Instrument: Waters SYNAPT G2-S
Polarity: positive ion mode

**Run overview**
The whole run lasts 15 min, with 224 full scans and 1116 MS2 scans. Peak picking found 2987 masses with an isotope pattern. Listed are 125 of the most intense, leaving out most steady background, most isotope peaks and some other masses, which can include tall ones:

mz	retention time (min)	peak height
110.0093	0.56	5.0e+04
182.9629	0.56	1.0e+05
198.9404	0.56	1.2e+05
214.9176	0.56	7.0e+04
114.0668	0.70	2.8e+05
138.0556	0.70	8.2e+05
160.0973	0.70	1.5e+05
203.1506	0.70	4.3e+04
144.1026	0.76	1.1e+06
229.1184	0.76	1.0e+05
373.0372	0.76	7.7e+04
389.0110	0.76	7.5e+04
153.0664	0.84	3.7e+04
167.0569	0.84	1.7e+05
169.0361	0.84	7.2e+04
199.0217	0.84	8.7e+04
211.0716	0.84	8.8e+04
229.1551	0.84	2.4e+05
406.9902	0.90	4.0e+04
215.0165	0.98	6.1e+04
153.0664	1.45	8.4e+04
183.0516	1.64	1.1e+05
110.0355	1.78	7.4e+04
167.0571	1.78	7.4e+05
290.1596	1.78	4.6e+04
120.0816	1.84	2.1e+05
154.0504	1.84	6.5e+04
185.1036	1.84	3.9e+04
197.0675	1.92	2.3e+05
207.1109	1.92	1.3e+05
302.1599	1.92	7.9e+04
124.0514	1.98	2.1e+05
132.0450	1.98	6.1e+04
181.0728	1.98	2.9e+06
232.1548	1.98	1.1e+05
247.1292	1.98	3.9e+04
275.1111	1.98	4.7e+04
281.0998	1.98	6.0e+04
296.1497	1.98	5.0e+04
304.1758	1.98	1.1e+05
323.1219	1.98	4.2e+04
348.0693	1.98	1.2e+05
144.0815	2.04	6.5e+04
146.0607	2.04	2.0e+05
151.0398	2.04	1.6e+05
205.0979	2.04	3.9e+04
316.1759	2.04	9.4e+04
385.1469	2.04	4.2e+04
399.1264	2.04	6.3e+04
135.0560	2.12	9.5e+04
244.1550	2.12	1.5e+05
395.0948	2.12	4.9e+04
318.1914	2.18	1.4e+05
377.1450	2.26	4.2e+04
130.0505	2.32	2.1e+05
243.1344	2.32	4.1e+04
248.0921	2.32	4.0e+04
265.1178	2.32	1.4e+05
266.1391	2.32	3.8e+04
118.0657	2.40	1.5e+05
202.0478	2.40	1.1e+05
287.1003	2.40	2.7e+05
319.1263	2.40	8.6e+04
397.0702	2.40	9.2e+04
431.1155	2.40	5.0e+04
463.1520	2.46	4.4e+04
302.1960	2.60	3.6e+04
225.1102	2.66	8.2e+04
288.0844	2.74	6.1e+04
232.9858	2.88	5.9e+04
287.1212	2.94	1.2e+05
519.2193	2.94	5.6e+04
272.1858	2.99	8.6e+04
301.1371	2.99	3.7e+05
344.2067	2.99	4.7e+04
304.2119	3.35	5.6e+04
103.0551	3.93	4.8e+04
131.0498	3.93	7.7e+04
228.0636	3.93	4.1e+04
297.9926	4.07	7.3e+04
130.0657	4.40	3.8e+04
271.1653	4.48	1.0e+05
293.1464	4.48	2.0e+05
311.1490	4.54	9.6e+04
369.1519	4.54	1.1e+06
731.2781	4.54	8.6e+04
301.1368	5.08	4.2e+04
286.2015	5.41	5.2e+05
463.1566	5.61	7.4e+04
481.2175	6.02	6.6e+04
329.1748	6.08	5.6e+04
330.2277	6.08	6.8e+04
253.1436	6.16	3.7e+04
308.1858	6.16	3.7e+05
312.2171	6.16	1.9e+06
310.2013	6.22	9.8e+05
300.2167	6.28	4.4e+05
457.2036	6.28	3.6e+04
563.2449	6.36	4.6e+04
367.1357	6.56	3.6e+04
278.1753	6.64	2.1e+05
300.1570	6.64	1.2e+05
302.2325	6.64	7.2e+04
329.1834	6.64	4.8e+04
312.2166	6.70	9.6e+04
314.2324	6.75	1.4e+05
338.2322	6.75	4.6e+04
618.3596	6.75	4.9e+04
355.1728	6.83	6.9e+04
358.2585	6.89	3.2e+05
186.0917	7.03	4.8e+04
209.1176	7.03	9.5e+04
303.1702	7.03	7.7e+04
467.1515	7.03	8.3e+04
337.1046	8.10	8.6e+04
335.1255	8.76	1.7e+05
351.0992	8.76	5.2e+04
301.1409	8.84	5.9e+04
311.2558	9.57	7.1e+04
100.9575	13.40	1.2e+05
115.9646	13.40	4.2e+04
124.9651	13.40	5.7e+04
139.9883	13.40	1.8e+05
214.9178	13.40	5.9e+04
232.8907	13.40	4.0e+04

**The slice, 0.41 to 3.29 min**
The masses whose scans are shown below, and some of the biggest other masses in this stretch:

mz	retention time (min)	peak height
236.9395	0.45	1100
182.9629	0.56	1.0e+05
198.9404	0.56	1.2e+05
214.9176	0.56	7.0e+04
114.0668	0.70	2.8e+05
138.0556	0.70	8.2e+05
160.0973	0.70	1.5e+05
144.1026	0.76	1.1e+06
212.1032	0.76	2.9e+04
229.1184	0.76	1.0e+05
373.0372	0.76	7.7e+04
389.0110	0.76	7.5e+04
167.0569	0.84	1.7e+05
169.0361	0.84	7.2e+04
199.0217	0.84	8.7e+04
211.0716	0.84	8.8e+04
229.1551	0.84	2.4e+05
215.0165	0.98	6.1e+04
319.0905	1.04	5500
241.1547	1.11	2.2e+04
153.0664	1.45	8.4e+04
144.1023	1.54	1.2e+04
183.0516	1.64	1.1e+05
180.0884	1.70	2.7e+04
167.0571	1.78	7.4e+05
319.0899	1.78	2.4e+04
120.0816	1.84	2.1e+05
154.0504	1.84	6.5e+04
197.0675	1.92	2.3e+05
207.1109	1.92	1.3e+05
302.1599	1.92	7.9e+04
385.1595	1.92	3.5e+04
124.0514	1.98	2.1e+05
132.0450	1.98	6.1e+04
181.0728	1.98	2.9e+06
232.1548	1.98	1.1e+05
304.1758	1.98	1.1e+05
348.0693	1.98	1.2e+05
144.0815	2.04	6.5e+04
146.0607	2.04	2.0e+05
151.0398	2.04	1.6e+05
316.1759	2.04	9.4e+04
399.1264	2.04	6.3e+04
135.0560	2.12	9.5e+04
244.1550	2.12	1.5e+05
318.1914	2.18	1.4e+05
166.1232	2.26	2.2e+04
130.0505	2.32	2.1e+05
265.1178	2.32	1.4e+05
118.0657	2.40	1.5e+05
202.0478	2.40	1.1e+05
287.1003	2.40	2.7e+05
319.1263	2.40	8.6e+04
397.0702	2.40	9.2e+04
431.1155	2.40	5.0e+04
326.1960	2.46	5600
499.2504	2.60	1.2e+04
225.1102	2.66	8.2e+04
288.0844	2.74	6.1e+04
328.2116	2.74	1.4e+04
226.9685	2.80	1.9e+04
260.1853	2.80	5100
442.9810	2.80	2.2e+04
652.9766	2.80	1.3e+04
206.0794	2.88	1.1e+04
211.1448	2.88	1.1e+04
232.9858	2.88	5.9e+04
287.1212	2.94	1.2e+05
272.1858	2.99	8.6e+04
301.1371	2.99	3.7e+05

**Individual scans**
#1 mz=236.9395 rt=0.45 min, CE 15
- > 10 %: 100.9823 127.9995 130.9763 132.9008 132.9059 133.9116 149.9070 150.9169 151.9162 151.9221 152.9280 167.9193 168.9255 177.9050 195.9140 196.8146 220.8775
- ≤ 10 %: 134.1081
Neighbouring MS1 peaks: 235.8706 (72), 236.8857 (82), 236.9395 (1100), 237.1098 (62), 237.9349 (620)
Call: Reads as inorganic or metal-containing ion. This scan alone may not settle the call.

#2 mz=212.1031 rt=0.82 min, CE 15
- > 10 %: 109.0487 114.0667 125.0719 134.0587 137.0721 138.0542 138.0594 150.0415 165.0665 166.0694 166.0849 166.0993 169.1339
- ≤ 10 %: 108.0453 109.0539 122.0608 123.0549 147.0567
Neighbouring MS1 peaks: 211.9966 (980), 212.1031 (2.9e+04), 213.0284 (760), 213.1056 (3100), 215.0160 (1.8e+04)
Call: Ion formula probably C9H14N3O3+.
Peaks:
165.0665 C8H9N2O2+
147.0567 C8H7N2O+
138.0542 C7H8NO2+
137.0721 C7H9N2O+
125.0719 C6H9N2O+
123.0549 C6H7N2O+
122.0608 C7H8NO+
114.0667 C4H8N3O+
108.0453 C6H6NO+

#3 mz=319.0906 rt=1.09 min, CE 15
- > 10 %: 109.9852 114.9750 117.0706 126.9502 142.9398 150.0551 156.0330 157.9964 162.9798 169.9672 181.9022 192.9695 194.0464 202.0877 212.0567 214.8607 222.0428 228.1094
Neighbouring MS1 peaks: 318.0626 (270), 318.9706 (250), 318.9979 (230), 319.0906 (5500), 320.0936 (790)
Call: Small ions: 117.0706 C9H9+. No formula scored well. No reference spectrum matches.

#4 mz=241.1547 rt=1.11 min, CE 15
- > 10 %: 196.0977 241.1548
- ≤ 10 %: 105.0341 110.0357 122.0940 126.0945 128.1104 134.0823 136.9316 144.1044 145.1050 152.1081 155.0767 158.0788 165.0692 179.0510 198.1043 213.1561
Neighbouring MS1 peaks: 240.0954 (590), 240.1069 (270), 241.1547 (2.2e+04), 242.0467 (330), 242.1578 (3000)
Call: Ion formula probably C12H21N2O3+. This scan alone may not settle the call.

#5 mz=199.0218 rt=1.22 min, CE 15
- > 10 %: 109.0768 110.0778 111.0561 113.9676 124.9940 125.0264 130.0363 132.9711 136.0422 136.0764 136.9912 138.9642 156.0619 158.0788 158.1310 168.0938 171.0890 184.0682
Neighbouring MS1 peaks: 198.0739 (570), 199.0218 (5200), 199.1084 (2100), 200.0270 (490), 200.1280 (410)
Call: No formula scored well. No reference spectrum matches.

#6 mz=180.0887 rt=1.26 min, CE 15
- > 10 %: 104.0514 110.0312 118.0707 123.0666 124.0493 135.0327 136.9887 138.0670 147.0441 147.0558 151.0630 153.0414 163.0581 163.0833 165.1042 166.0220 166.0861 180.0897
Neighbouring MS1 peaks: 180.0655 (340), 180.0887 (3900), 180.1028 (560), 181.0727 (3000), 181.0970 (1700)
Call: Ion formula probably C7H10N5O+. This scan alone may not settle the call. Some main peaks are unassigned, so the spectrum may be mixed.

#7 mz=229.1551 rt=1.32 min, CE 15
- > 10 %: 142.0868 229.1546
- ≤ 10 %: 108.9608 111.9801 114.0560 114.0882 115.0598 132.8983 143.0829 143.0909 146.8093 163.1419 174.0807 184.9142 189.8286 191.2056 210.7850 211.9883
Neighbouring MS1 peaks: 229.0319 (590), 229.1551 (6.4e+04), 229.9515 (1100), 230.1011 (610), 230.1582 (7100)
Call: [M]+ of C11H21N2O3; best candidate, uncertain: Tmap, CC(C(=O)N1CCCC1C(=O)[O-])[N+](C)(C)C. This scan alone may not settle the call.
Ranked candidates for C11H20N2O3 [M]+:
Tmap, CC(C(=O)N1CCCC1C(=O)[O-])[N+](C)(C)C (0.63)
something else (0.37)
Peaks:
229.1546 precursor
142.0868 C7H12NO2+
114.0560 C5H8NO2+

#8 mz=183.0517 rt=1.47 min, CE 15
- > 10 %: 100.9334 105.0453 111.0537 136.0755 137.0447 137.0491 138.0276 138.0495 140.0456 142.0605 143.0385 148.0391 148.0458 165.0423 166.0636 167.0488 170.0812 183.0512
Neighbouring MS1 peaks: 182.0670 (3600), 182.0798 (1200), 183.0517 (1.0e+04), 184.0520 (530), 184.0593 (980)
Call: Ion formula C6H7N4O3+; adduct and structure open. This scan alone may not settle the call.

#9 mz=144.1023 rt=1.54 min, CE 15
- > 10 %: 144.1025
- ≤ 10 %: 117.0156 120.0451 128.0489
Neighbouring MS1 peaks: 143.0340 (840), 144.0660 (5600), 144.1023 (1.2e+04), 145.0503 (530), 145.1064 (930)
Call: Ion formula probably C7H14NO2+.

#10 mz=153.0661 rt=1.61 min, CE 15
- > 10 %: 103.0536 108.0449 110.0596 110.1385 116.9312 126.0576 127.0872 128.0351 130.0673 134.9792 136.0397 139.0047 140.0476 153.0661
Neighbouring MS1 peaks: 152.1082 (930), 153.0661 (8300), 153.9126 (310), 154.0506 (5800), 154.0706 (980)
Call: Ion formula C7H9N2O2+; adduct and structure open. Some main peaks are unassigned, so the spectrum may be mixed.

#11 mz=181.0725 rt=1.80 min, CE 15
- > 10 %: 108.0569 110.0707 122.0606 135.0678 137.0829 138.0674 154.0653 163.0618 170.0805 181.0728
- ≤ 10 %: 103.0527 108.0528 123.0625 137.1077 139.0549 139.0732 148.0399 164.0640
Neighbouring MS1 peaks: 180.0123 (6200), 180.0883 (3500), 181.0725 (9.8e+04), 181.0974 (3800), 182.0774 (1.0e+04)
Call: C7H8N4O2, [M+H]+: Theobromine or an isomer (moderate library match). Cn1cnc2c1c(=O)[nH]c(=O)n2C. (Imidazopyrimidines).
Peaks:
181.0728 precursor
163.0618 C7H7N4O+
138.0674 C6H8N3O+
137.0829 C6H9N4+
135.0678 C6H7N4+
110.0707 C5H8N3+

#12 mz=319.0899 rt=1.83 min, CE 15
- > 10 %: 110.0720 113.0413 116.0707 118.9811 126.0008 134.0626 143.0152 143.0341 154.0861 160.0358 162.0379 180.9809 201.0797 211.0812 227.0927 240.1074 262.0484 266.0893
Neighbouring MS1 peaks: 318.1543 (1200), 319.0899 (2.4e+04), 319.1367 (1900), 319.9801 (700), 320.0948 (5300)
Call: Small ions: 116.0707 C5H10NO2+. No formula scored well. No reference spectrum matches.

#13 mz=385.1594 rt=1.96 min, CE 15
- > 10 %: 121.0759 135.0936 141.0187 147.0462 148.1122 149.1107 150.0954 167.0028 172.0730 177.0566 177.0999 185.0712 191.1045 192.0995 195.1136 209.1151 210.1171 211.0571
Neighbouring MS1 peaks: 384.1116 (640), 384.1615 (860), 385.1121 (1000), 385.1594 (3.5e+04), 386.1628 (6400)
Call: Ion formula probably C17H25N2O8+. This ion alone may not settle the call.
Peaks:
211.0571 C5H11N2O7+
209.1151 C7H17N2O5+
195.1136 C10H15N2O2+
191.1045 C7H15N2O4+
185.0712 C11H9N2O+
148.1122 C10H14N+
141.0187 C6H5O4+
121.0759 C7H9N2+

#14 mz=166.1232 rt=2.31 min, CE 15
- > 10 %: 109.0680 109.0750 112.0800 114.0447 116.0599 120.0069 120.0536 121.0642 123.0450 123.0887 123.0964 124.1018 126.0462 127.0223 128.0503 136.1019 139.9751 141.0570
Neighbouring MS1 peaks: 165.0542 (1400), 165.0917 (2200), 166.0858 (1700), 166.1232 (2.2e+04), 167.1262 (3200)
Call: Ion formula probably C10H16NO+. This scan alone may not settle the call. Some main peaks are unassigned, so the spectrum may be mixed.

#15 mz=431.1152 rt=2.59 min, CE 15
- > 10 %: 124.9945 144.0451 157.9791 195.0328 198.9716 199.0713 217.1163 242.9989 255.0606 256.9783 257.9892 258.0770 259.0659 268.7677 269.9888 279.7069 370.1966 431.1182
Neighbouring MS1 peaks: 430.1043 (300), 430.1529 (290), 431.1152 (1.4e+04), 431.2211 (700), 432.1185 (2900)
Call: No formula scored well. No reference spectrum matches.

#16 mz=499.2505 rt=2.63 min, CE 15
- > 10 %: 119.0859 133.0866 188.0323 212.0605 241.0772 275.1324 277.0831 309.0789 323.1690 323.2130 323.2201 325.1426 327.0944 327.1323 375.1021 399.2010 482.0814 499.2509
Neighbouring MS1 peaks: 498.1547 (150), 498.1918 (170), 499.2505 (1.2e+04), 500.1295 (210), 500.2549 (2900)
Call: Neutral losses: C6H8O6 to 323.2201. Small ions: 119.0859 C9H11+. No formula scored well. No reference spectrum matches.

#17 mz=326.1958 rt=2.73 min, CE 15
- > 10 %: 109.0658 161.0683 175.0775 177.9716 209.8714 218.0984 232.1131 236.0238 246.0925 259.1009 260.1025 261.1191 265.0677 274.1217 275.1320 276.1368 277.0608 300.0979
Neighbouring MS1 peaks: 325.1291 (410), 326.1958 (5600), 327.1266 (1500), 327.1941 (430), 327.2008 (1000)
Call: Ion formula probably C17H28NO5+. This ion alone may not settle the call. Some main peaks are unassigned, so the spectrum may be mixed.

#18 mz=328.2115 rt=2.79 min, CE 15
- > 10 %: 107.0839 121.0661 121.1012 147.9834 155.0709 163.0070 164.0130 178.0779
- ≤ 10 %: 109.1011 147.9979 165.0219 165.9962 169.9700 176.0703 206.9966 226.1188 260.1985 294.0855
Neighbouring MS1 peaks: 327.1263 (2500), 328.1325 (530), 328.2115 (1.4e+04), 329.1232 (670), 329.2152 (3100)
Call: Small ions: 121.1012 C9H13+, 121.0661 C8H9O+, 109.1011 C8H13+. No formula scored well. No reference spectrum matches.

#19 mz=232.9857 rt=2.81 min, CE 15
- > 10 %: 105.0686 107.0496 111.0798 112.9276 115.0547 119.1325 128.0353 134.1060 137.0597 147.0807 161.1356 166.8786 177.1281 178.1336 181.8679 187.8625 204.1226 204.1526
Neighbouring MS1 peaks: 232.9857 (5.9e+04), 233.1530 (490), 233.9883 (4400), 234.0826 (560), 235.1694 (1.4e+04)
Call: No formula scored well. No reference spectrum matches.

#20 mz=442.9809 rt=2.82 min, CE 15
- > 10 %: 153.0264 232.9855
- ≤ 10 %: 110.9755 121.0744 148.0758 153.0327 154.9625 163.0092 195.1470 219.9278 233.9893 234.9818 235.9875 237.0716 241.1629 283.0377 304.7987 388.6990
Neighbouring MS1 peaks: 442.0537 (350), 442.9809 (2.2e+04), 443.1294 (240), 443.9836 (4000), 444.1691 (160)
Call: Reads as inorganic or metal-containing ion.

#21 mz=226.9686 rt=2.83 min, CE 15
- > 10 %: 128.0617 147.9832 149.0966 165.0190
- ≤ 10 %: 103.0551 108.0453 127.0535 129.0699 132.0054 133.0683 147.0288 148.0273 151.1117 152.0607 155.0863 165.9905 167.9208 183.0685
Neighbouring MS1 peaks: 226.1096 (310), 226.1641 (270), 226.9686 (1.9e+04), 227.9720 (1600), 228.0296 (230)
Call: No formula scored well. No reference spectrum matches.

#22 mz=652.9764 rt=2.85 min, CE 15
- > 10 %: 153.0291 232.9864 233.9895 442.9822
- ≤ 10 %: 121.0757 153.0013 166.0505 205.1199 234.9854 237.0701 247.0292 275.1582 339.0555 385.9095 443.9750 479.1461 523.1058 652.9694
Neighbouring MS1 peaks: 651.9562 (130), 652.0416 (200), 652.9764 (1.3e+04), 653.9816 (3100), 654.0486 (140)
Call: Reads as inorganic or metal-containing ion.

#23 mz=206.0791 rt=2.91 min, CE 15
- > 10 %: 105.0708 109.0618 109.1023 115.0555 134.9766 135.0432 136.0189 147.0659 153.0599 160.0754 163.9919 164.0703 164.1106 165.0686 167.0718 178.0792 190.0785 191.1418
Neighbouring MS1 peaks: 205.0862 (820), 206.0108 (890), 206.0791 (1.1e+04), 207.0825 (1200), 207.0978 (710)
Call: Ion formula probably C11H12NO3+. The call may need more than this one scan. Some main peaks are unassigned, so the spectrum may be mixed.

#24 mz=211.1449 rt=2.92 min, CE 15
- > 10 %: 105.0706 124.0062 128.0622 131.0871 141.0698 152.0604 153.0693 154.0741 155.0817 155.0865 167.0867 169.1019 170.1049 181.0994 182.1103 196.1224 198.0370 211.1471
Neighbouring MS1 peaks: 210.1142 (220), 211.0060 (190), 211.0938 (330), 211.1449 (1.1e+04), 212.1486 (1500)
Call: Neutral losses: C4H8 to 155.0817. Small ions: 105.0706 C8H9+. No formula scored well. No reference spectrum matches.

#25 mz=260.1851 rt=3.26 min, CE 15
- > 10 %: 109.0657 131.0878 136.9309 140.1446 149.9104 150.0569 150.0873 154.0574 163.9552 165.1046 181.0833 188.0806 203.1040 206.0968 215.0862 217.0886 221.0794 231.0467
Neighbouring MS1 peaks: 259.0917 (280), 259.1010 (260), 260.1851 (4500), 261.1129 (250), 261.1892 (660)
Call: Small ions: 140.1446 C9H18N+. No formula scored well. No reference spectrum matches.

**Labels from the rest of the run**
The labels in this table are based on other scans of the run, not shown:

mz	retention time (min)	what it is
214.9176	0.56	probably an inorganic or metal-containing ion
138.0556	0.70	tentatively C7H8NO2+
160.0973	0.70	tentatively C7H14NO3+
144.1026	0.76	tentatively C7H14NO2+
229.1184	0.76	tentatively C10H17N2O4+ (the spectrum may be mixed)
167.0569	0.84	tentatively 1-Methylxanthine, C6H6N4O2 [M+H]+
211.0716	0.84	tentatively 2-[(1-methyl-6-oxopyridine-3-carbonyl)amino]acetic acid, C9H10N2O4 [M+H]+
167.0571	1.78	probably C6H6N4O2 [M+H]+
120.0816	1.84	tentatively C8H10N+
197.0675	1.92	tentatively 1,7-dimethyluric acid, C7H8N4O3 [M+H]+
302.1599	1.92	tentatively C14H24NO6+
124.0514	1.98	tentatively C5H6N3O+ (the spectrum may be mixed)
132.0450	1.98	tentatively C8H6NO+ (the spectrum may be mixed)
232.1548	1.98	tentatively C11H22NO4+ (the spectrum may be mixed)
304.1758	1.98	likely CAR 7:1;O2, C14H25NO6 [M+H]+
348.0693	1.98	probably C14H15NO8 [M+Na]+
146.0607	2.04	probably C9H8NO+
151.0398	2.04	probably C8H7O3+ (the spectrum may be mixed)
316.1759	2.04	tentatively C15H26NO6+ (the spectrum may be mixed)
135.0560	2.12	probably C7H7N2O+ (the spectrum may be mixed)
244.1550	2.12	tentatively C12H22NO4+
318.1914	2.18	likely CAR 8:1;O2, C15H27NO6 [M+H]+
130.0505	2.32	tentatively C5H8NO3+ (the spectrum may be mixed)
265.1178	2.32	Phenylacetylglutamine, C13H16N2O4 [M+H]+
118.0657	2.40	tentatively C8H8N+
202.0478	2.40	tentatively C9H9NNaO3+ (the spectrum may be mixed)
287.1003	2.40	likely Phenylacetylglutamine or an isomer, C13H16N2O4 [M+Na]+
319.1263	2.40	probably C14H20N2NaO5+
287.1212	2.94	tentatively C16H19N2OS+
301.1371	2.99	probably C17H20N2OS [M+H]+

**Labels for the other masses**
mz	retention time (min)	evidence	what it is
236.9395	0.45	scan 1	probably an inorganic or metal-containing ion
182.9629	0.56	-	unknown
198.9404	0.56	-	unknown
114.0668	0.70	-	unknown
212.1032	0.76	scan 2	tentatively C9H14N3O3+
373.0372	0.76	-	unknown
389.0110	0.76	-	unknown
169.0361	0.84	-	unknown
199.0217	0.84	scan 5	unknown
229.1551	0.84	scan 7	tentatively Tmap, C11H21N2O3 [M]+
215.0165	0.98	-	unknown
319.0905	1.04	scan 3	unknown
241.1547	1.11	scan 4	tentatively C12H21N2O3+
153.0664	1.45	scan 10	probably C7H9N2O2+ (the spectrum may be mixed)
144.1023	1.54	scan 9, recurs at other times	tentatively C7H14NO2+ (perhaps background, or a peak's tail)
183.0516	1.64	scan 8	probably C6H7N4O3+
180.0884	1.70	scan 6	tentatively C7H10N5O+ (the spectrum may be mixed)
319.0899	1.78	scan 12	unknown
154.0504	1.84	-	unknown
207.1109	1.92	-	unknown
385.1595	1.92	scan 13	tentatively C17H25N2O8+
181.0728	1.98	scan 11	tentatively Theobromine or an isomer, C7H8N4O2 [M+H]+
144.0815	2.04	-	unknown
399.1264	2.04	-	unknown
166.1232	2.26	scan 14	tentatively C10H16NO+ (the spectrum may be mixed)
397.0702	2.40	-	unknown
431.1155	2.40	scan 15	unknown
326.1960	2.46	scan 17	tentatively C17H28NO5+ (the spectrum may be mixed)
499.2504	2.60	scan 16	unknown
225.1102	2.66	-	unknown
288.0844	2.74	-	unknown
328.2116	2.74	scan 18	unknown
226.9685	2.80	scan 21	unknown
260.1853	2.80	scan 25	unknown
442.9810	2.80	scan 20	probably an inorganic or metal-containing ion
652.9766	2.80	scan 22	probably an inorganic or metal-containing ion
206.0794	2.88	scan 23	tentatively C11H12NO3+ (the spectrum may be mixed)
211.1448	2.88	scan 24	unknown
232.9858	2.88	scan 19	unknown
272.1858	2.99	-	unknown